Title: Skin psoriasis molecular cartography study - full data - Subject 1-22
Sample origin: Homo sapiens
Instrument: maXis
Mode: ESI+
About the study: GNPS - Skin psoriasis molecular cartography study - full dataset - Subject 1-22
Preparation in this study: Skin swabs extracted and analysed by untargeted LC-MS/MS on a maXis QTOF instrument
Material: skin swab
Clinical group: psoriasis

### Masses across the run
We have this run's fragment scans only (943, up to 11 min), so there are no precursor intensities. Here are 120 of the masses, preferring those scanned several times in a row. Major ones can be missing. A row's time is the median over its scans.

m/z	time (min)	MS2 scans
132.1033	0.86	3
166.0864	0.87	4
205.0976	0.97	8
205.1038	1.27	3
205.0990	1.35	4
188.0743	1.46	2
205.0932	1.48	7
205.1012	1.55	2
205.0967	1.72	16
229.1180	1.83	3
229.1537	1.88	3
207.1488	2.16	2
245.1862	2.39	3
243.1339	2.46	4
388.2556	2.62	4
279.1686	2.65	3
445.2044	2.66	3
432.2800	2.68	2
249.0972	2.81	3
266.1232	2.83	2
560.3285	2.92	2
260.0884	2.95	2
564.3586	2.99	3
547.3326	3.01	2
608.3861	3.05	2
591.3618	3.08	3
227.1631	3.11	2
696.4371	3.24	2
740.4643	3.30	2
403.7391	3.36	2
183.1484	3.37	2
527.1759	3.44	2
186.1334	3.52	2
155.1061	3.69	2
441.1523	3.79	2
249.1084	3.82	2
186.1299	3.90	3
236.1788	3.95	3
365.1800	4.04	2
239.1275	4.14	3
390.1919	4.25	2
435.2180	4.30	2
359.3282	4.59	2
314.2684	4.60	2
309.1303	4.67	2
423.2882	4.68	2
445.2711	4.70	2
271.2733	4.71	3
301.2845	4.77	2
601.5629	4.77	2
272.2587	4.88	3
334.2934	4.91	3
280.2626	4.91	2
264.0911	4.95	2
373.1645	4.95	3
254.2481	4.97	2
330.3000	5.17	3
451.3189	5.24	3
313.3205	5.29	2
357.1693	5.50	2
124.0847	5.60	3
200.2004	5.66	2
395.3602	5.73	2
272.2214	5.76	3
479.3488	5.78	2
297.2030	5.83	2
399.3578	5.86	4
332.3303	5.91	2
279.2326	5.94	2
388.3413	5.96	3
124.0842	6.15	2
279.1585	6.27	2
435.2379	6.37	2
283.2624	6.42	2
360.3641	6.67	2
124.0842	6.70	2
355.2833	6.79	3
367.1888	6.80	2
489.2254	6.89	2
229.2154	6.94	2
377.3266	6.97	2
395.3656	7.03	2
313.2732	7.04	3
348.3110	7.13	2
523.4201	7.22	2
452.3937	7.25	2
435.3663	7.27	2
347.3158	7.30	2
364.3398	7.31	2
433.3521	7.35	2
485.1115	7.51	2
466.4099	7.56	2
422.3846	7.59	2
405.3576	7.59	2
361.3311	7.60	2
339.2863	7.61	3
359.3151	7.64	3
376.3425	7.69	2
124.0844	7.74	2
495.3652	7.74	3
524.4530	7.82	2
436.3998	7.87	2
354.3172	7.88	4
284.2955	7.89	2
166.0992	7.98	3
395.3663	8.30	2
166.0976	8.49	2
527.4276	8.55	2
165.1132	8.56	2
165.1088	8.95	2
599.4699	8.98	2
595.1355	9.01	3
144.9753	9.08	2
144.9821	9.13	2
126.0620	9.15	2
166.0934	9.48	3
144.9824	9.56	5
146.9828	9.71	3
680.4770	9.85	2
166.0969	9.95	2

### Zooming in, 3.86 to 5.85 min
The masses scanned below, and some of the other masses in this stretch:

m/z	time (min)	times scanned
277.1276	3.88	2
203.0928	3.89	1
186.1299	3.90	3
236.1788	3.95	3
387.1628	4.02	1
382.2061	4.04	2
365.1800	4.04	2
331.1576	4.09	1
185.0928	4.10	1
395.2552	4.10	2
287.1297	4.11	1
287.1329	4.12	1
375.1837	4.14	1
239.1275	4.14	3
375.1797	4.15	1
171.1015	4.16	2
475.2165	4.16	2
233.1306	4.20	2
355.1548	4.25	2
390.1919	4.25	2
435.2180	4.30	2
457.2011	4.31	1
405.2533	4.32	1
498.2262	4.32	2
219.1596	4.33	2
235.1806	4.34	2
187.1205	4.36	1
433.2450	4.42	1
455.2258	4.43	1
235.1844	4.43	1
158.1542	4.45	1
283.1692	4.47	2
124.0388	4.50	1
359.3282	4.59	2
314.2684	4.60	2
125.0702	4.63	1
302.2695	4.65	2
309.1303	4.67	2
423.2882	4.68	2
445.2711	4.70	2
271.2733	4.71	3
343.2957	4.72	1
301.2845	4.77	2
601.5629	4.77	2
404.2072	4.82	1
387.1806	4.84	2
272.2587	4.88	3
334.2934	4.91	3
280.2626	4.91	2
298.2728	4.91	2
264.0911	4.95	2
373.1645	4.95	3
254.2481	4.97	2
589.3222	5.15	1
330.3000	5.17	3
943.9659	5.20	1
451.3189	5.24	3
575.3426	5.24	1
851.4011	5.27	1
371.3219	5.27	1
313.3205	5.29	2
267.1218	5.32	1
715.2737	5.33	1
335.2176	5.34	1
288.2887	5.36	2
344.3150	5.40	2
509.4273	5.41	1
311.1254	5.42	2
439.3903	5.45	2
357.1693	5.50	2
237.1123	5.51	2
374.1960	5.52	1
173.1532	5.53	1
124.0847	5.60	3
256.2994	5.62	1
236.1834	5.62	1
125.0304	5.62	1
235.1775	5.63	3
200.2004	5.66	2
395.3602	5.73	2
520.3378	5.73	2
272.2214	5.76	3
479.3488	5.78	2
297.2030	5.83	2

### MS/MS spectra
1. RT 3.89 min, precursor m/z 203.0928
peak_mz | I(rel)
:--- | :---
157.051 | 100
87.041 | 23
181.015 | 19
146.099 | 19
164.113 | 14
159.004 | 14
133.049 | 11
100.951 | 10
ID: Best ion formula, uncertain: C9H15O5+. Possibly formed in the source.
Annotated peaks: m/z 133.049 C5H9O4+ loss of C4H6O; m/z 157.051 C7H9O4+ loss of C2H6O

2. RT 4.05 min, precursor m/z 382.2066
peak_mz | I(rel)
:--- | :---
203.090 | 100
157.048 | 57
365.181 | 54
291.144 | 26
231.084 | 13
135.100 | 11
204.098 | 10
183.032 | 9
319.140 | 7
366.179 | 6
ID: Ion C16H32NO9+, likely [M+NH4]+ of C16H28O9; structure open.
Annotated peaks: m/z 203.090 C9H15O5+; m/z 291.144 C13H23O7+ loss of C3H9NO2; m/z 319.140 C14H23O8+; m/z 365.181 C16H29O9+ loss of NH3

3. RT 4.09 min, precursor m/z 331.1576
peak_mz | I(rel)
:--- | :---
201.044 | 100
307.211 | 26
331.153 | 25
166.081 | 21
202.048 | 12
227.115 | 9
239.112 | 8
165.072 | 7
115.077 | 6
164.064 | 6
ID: Ion C19H24ClN2O+, likely [M+H]+ of C19H23ClN2O; structure open. Much of the strong signal is not assigned to this ion.

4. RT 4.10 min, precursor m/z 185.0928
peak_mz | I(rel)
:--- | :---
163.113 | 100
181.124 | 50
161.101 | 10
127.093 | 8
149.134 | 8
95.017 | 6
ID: Best ion formula, uncertain: C8H13N2O3+. Much of the strong signal is not assigned to this ion.

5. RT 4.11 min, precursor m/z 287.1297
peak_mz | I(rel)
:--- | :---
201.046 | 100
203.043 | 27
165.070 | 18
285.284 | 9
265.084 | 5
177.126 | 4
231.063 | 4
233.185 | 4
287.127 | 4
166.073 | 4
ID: [M+H]+ of C17H19ClN2, probably 1-[(4-Chlorophenyl)phenylmethyl]piperazine, Clc1ccc(C(c2ccccc2)N2CCNCC2)cc1. Class: Benzene and substituted derivatives.
Possible structures for C17H19ClN2 [M+H]+ (probability): 1-[(4-Chlorophenyl)phenylmethyl]piperazine, Clc1ccc(C(c2ccccc2)N2CCNCC2)cc1: 0.71; 1-[(2-chlorophenyl)-phenylmethyl]piperazine, Clc1ccccc1C(c1ccccc1)N1CCNCC1: 0.06; none of these: 0.23
Annotated peaks: m/z 165.070 C13H9+; m/z 201.046 C13H10Cl+ from *C(c1ccccc1)c1ccc(Cl)cc1

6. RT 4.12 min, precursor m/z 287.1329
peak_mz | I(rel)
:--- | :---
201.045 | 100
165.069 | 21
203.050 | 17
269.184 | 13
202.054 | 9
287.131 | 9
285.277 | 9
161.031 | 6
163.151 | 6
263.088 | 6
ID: Tentatively 1-[(4-Chlorophenyl)phenylmethyl]piperazine, Clc1ccc(C(c2ccccc2)N2CCNCC2)cc1 (C17H19ClN2, [M+H]+). Class: Benzene and substituted derivatives. A better scan would help confirm this.
Possible structures for C17H19ClN2 [M+H]+ (probability): 1-[(4-Chlorophenyl)phenylmethyl]piperazine, Clc1ccc(C(c2ccccc2)N2CCNCC2)cc1: 0.64; none of these: 0.36
Annotated peaks: m/z 165.069 C13H9+; m/z 201.045 C13H10Cl+ loss of C4H10N2; m/z 203.050 C12H10ClN+•; m/z 287.131 precursor

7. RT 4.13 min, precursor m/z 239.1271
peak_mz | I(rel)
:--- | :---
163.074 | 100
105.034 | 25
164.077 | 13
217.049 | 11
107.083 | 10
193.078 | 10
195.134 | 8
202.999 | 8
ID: The ion is C13H19O4+. A better scan would help confirm this. Much of the strong signal is not assigned to this ion.

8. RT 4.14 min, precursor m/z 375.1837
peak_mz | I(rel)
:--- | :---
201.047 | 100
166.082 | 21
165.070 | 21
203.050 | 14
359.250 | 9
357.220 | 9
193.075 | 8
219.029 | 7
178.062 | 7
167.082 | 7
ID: [M+H]+ of C21H27ClN2O2, probably Hydroxyzine, OCCOCCN1CCN(C(c2ccccc2)c2ccc(Cl)cc2)CC1. Class: Benzene and substituted derivatives. A better scan would help confirm this.
Possible structures for C21H27ClN2O2 [M+H]+ (probability): Hydroxyzine, OCCOCCN1CCN(C(c2ccccc2)c2ccc(Cl)cc2)CC1: 0.79; none of these: 0.21
Annotated peaks: m/z 165.070 C13H9+; m/z 167.082 C8H11N2O2+; m/z 178.062 C7H13ClNO2+; m/z 193.075 C13H9N2+; m/z 201.047 C13H10Cl+ from *C(c1ccccc1)c1ccc(Cl)cc1

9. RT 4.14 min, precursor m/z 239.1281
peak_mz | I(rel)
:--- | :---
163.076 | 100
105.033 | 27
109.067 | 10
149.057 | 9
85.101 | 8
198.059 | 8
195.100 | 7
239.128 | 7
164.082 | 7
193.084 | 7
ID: Ion C13H19O4+, likely [M+H]+ of C13H18O4; structure open. Class: Benzene and substituted derivatives.
Annotated peaks: m/z 85.101 C6H13+; m/z 105.033 C7H5O+; m/z 163.076 C10H11O2+ loss of C3H8O2; m/z 193.084 C11H13O3+ loss of C2H6O; m/z 195.100 C11H15O3+ loss of C2H4O; m/z 239.128 precursor

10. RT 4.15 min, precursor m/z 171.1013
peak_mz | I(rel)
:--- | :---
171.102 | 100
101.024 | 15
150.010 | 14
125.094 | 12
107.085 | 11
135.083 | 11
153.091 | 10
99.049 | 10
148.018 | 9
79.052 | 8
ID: Ion C9H15O3+, likely [M+H]+ of C9H14O3; structure open.

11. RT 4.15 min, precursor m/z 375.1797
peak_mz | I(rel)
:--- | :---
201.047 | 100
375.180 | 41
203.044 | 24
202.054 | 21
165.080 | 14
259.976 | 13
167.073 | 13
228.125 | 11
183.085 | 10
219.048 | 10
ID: Best ion formula, uncertain: C21H27O6+. A better scan would help confirm this. Much of the strong signal is not assigned to this ion.

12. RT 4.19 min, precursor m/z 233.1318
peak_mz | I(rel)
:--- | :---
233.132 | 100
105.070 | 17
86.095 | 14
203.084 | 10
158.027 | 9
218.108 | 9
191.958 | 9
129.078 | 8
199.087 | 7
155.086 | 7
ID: Candidate ion formulas, none certain: C10H21N2O2S+ 0.09. Small ions: 155.086 C12H11+, 105.070 C8H9+, 86.095 C5H12N+.

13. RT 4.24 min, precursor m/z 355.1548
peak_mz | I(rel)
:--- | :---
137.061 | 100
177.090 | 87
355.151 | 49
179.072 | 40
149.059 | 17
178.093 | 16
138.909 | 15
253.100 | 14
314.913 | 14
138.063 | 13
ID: Ion C21H23O5+, likely [M+H]+ of C21H22O5; structure open. A better scan would help confirm this.
Possible structures (probability): arctigenin, COc1cc(CC2C(=O)OCC2Cc2ccc(OC)c(OC)c2)ccc1O as [M+H-H2O]+: 0.09; CCC(=O)C(=Cc1cccc(O)c1)C(=O)CCc1ccc(O)c(OC)c1 as [M+H]+: 0.04; 5-hydroxy-1,7-bis(4-hydroxy-3-methoxyphenyl)hept-4-en-3-one, COc1cc(CCC(=O)C=C(O)CCc2ccc(O)c(OC)c2)ccc1O as [M+H-H2O]+: 0.03; none of these: 0.84
Annotated peaks: m/z 137.061 C8H9O2+; m/z 149.059 C9H9O2+; m/z 177.090 C11H13O2+; m/z 253.100 C20H13+; m/z 355.151 precursor

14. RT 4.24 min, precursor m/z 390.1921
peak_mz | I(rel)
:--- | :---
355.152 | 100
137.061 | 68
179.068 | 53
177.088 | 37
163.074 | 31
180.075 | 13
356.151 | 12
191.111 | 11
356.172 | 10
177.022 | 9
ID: [M+NH4]+ of C21H24O6; a weak lead is Tetrahydrocurcumin, COc1cc(CCC(=O)CC(=O)CCc2ccc(O)c(OC)c2)ccc1O or something close to it. A better scan would help confirm this.
Possible structures for C21H24O6 [M+NH4]+ (probability): Tetrahydrocurcumin, COc1cc(CCC(=O)CC(=O)CCc2ccc(O)c(OC)c2)ccc1O: 0.31; COc1ccc(CCC(=O)CC(=O)CCc2ccc(O)c(OC)c2)cc1O: 0.16; COc1cc(CCC(=O)CC(=O)CCc2ccc(O)c(CO)c2)ccc1O: 0.06; COc1cc(CCC(=O)CC(=O)CCc2ccc(CO)c(O)c2)ccc1O: 0.04; none of these: 0.43
Annotated peaks: m/z 137.061 C8H9O2+; m/z 355.152 C21H23O5+ loss of H2O + NH3; m/z 356.151 C20H22NO5+

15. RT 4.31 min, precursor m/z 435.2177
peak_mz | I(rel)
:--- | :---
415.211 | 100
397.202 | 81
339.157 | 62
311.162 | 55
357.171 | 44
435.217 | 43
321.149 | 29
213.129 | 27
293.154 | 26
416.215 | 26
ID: [M+H]+ of C24H31FO6, probably Triamcinolone acetonide, CC1(C)OC2CC3C4CCC5=CC(=O)C=CC5(C)C4(F)C(O)CC3(C)C2(C(=O)CO)O1. Class: Steroids and steroid derivatives.
Possible structures for C24H31FO6 [M+H]+ (probability): Triamcinolone acetonide, CC1(C)OC2CC3C4CCC5=CC(=O)C=CC5(C)C4(F)C(O)CC3(C)C2(C(=O)CO)O1: 0.71; none of these: 0.29
Annotated peaks: m/z 293.154 C17H22FO3+; m/z 311.162 C20H23O3+; m/z 357.171 C18H26FO6+ loss of C6H6; m/z 415.211 C24H31O6+ loss of HF; m/z 435.217 precursor

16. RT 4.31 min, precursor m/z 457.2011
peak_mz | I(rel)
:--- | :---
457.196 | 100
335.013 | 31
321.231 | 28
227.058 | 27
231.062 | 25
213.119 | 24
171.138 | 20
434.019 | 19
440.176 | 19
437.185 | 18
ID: Comes out with scan 15, and together they fit one molecule, C24H31FO6, as [M+H]+ there and [M+Na]+ here. That would make the ion C24H31FNaO6+.

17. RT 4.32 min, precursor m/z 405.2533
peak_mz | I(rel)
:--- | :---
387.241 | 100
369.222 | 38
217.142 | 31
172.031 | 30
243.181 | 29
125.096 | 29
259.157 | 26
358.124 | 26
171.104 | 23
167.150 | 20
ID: Best ion formula, uncertain: C26H33N2O2+.
Annotated peaks: m/z 125.096 C8H13O+; m/z 171.104 C12H13N+•; m/z 259.157 C16H21NO2+•; m/z 387.241 C26H31N2O+ loss of H2O

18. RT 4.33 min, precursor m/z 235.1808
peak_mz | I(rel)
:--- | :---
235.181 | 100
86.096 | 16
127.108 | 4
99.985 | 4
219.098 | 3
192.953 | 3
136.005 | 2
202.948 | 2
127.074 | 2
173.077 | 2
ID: Best ion formula, uncertain: C14H23N2O+.

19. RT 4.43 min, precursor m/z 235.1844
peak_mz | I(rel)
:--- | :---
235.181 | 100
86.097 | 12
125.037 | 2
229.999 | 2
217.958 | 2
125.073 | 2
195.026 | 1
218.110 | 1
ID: Candidate ion formulas, none certain: C11H27N2OS+ 0.08. Small ions: 86.097 C5H12N+.

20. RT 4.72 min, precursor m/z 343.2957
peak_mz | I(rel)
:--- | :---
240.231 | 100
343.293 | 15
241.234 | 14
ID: The ion is C19H39N2O3+. Class: Carboxylic acids and derivatives.
Annotated peaks: m/z 240.231 C15H30NO+; m/z 343.293 precursor

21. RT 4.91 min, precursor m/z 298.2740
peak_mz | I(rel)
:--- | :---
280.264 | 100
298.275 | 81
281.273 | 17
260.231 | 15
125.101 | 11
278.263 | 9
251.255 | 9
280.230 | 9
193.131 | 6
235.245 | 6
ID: The ion is C18H36NO2+.
Annotated peaks: m/z 280.264 C18H34NO+ loss of H2O; m/z 298.275 precursor

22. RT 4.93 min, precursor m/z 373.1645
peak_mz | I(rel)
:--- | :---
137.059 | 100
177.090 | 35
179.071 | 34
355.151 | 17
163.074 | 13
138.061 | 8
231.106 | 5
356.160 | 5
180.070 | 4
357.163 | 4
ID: [M+H]+, C21H24O6, COc1cc(CCC(=O)CC(=O)CCc2ccc(O)c(OC)c2)ccc1O, Tetrahydrocurcumin [level 2]. Belongs to Phenylpropanoids and polyketides / Diarylheptanoids.
Annotated peaks: m/z 137.059 C8H9O2+ from *Cc1ccc(O)c(OC)c1; m/z 163.074 C10H11O2+; m/z 177.090 C11H13O2+; m/z 179.071 C10H11O3+ from *C(=O)CCc1ccc(O)c(OC)c1

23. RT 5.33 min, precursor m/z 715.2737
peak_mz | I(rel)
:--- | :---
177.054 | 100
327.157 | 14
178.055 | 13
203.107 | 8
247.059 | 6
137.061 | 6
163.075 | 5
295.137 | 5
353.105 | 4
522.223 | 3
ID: [M+H]+ of C40H42O12, probably COc1cc(C=CC(=O)OCC(Cc2ccc(O)c(OC)c2)C(COC(=O)C=Cc2ccc(O)c(OC)c2)Cc2ccc(O)c(OC)c2)ccc1O. Class: Dibenzylbutane lignans.
Possible structures for C40H42O12 [M+H]+ (probability): COc1cc(C=CC(=O)OCC(Cc2ccc(O)c(OC)c2)C(COC(=O)C=Cc2ccc(O)c(OC)c2)Cc2ccc(O)c(OC)c2)ccc1O: 0.70; COc1ccc(C=CC(=O)OCC(Cc2ccc(O)c(OC)c2)C(COC(=O)C=Cc2ccc(O)c(OC)c2)Cc2ccc(O)c(OC)c2)cc1O: 0.04; none of these: 0.26
Annotated peaks: m/z 137.061 C8H9O2+ from *Cc1ccc(O)c(OC)c1; m/z 163.075 C10H11O2+; m/z 177.054 C10H9O3+ feruloyl acylium; m/z 203.107 C13H15O2+; m/z 247.059 C13H11O5+; m/z 295.137 C12H23O8+; m/z 327.157 C20H23O4+

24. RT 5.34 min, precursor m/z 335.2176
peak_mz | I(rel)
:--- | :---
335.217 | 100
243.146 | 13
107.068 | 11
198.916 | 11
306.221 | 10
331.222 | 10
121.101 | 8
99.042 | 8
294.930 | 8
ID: Best ion formula, uncertain: C18H32NaO4+. A better scan would help confirm this.

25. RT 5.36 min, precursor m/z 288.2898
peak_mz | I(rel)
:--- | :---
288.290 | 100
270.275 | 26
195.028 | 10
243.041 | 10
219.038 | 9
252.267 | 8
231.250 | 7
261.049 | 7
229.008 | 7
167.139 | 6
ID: Best ion formula, uncertain: C17H38NO2+.

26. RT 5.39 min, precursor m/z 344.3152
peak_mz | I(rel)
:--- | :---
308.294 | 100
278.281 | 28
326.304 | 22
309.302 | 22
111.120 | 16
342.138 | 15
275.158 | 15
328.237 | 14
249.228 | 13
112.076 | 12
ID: Ion C20H42NO3+, likely [M+H]+ of C20H41NO3; structure open.
Annotated peaks: m/z 112.076 C6H10NO+; m/z 308.294 C20H38NO+ loss of 2 H2O; m/z 326.304 C20H40NO2+ loss of H2O

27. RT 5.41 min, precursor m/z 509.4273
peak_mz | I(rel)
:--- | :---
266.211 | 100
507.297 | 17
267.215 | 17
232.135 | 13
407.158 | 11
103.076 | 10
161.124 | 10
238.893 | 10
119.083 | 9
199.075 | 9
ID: [2M+Na]+ of C14H29NO2; a weak lead is N-lauroylethanolamine, CCCCCCCCCCCC(=O)NCCO or something close to it. Another ion of the same compound would help confirm this.
Annotated peaks: m/z 103.076 C5H11O2+; m/z 266.211 C16H28NO2+

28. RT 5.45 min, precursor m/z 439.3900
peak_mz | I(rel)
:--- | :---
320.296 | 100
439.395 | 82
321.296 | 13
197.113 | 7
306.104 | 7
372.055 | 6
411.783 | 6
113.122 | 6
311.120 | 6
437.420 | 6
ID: Candidate ion formulas, none certain: C26H51N2O3+ 0.10.

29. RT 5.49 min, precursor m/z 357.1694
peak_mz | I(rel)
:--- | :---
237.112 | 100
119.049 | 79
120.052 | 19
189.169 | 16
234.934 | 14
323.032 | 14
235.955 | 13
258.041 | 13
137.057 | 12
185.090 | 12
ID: Best ion formula, uncertain: C21H25O5+.
Annotated peaks: m/z 119.049 C8H7O+; m/z 237.112 C13H17O4+

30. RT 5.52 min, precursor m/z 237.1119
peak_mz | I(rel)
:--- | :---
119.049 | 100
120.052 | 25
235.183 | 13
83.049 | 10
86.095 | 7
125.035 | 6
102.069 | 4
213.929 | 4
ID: The ion is C13H17O4+. Class: Benzene and substituted derivatives. A better scan would help confirm this.
Annotated peaks: m/z 83.049 C5H7O+; m/z 119.049 C8H7O+

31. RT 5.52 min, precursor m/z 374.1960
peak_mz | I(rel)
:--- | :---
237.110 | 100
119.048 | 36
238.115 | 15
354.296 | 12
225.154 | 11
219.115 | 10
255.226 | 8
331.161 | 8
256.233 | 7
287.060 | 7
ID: Best ion formula, uncertain: C21H28NO5+. Another ion of the same compound would help confirm this.

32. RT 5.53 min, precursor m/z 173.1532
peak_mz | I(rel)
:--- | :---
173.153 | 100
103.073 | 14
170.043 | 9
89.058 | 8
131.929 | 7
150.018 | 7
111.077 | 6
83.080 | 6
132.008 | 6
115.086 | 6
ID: Ion C10H21O2+, likely [M+H]+ of C10H20O2; structure open.

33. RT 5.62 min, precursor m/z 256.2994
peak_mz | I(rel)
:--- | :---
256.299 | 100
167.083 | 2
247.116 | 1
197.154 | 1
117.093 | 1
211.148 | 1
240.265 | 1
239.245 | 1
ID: Best ion formula, uncertain: C17H38N+.

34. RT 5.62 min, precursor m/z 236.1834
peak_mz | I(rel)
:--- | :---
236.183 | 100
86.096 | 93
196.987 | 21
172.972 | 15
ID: Ion C14H23N2O+, likely [M+H]+ of C14H22N2O; structure open. What was isolated is the M+1 isotope of that ion.

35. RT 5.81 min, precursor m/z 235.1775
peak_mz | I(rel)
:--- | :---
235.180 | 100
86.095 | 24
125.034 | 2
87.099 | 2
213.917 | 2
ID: Ion C14H23N2O+, likely [M+H]+ of C14H22N2O; structure open.
Annotated peaks: m/z 86.095 C5H12N+; m/z 235.180 precursor

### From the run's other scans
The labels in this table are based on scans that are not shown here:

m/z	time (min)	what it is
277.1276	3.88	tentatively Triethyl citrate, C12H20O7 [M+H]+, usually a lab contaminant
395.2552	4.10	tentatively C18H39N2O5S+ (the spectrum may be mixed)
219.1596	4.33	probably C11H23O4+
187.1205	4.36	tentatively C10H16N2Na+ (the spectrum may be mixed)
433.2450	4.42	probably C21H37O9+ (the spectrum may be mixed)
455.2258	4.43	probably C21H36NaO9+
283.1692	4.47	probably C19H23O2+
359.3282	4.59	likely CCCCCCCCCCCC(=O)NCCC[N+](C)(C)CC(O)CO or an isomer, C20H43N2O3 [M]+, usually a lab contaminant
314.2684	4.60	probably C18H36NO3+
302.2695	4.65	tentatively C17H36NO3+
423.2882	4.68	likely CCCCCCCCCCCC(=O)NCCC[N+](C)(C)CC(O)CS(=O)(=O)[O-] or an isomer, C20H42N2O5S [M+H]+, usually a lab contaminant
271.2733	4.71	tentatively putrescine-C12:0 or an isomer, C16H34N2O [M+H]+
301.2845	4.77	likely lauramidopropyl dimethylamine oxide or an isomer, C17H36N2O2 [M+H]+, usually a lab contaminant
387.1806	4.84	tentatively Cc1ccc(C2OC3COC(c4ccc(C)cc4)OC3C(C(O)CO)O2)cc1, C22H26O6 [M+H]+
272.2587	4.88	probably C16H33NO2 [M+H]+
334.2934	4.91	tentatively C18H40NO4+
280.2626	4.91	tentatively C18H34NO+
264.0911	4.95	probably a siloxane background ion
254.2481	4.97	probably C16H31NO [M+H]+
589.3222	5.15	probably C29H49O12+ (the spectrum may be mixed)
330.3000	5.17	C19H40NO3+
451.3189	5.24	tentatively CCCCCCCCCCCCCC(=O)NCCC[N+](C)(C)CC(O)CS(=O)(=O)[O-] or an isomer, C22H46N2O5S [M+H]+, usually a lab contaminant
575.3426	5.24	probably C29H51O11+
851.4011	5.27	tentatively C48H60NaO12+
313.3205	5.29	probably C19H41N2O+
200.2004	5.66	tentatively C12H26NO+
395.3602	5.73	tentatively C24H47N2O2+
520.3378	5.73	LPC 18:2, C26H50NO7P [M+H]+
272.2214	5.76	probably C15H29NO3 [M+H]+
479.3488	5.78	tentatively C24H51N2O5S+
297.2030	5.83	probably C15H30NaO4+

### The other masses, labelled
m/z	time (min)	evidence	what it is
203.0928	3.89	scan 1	tentatively C9H15O5+
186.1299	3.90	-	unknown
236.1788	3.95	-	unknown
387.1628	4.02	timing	probably [M+Na]+ of the molecule that gives 382.2061 (C16H28O9)
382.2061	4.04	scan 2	probably C16H28O9 [M+NH4]+
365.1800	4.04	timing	probably [M+H]+ of the molecule that gives 382.2061 (C16H28O9)
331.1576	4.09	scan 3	probably C19H23ClN2O [M+H]+ (the spectrum may be mixed)
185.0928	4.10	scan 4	tentatively C8H13N2O3+ (the spectrum may be mixed)
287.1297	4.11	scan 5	likely 1-[(4-Chlorophenyl)phenylmethyl]piperazine, C17H19ClN2 [M+H]+
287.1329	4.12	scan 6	tentatively 1-[(4-Chlorophenyl)phenylmethyl]piperazine, C17H19ClN2 [M+H]+
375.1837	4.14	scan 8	likely Hydroxyzine, C21H27ClN2O2 [M+H]+
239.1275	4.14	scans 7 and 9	probably C13H18O4 [M+H]+
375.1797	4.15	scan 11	tentatively C21H27O6+ (the spectrum may be mixed)
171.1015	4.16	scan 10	probably C9H14O3 [M+H]+
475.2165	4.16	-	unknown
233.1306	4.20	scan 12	unknown
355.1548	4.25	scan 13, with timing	probably [M+H-H2O]+ of the molecule that gives 390.1919 (tentatively Tetrahydrocurcumin or an isomer)
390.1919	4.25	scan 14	tentatively Tetrahydrocurcumin or an isomer, C21H24O6 [M+NH4]+
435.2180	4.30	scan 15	likely Triamcinolone acetonide, C24H31FO6 [M+H]+
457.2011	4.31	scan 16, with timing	probably [M+Na]+ of the molecule that gives 435.2180 (likely Triamcinolone acetonide)
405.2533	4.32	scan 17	tentatively C26H33N2O2+
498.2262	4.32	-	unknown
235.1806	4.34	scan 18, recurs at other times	tentatively C14H23N2O+ (perhaps background, or a peak's tail)
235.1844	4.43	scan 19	unknown
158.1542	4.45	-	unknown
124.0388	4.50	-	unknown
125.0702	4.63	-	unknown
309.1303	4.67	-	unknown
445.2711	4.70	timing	probably [M+Na]+ of the molecule that gives 423.2882 (C20H42N2O5S), usually a lab contaminant
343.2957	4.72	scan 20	C19H39N2O3+
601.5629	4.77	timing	probably [2M+H]+ of the molecule that gives 301.2845 (likely lauramidopropyl dimethylamine oxide or an isomer), usually a lab contaminant
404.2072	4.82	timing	probably [M+NH4]+ of the molecule that gives 387.1806 (C22H26O6)
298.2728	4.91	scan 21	C18H36NO2+
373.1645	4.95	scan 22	putatively Tetrahydrocurcumin, C21H24O6 [M+H]+
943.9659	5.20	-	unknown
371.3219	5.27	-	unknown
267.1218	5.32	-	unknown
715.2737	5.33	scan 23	likely COc1cc(C=CC(=O)OCC(Cc2ccc(O)c(OC)c2)C(COC(=O)C=Cc2ccc(O)c(OC)c2)Cc2ccc(O)c(OC)c2)ccc1O, C40H42O12 [M+H]+
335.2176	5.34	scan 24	tentatively C18H32NaO4+
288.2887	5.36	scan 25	tentatively C17H38NO2+
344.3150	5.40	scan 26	probably C20H41NO3 [M+H]+
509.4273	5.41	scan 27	tentatively N-lauroylethanolamine or an isomer, C14H29NO2 [2M+Na]+
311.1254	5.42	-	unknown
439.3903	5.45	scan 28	unknown
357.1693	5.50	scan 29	tentatively C21H25O5+
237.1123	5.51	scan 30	probably C13H17O4+
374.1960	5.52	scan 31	tentatively C21H28NO5+
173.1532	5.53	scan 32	probably C10H20O2 [M+H]+
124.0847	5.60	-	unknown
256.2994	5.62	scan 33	tentatively C17H38N+
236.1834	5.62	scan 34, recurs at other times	perhaps an isotope peak of C14H23N2O+ (perhaps background, or a peak's tail)
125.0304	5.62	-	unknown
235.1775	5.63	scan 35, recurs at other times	probably C14H22N2O [M+H]+ (perhaps background, or a peak's tail)

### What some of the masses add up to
- At 4.04 min, 3 masses probably come from one molecule, C16H28O9: 382.2061 [M+NH4]+, 365.1800 [M+H]+ and 387.1628 [M+Na]+.
- At 4.25 min, 2 masses probably come from one molecule, tentatively Tetrahydrocurcumin or an isomer (C21H24O6): 390.1919 [M+NH4]+ and 355.1548 [M+H-H2O]+.
- At 4.30 min, 2 masses probably come from one molecule, likely Triamcinolone acetonide (C24H31FO6): 435.2180 [M+H]+ and 457.2011 [M+Na]+.
- At 4.68 min, 2 masses probably come from one molecule, likely CCCCCCCCCCCC(=O)NCCC[N+](C)(C)CC(O)CS(=O)(=O)[O-] or an isomer (C20H42N2O5S), usually a lab contaminant: 423.2882 [M+H]+ and 445.2711 [M+Na]+.
- At 4.77 min, 2 masses probably come from one molecule, likely lauramidopropyl dimethylamine oxide or an isomer (C17H36N2O2), usually a lab contaminant: 301.2845 [M+H]+ and 601.5629 [2M+H]+.
- At 4.84 min, 2 masses probably come from one molecule, tentatively Cc1ccc(C2OC3COC(c4ccc(C)cc4)OC3C(C(O)CO)O2)cc1 (C22H26O6): 387.1806 [M+H]+ and 404.2072 [M+NH4]+.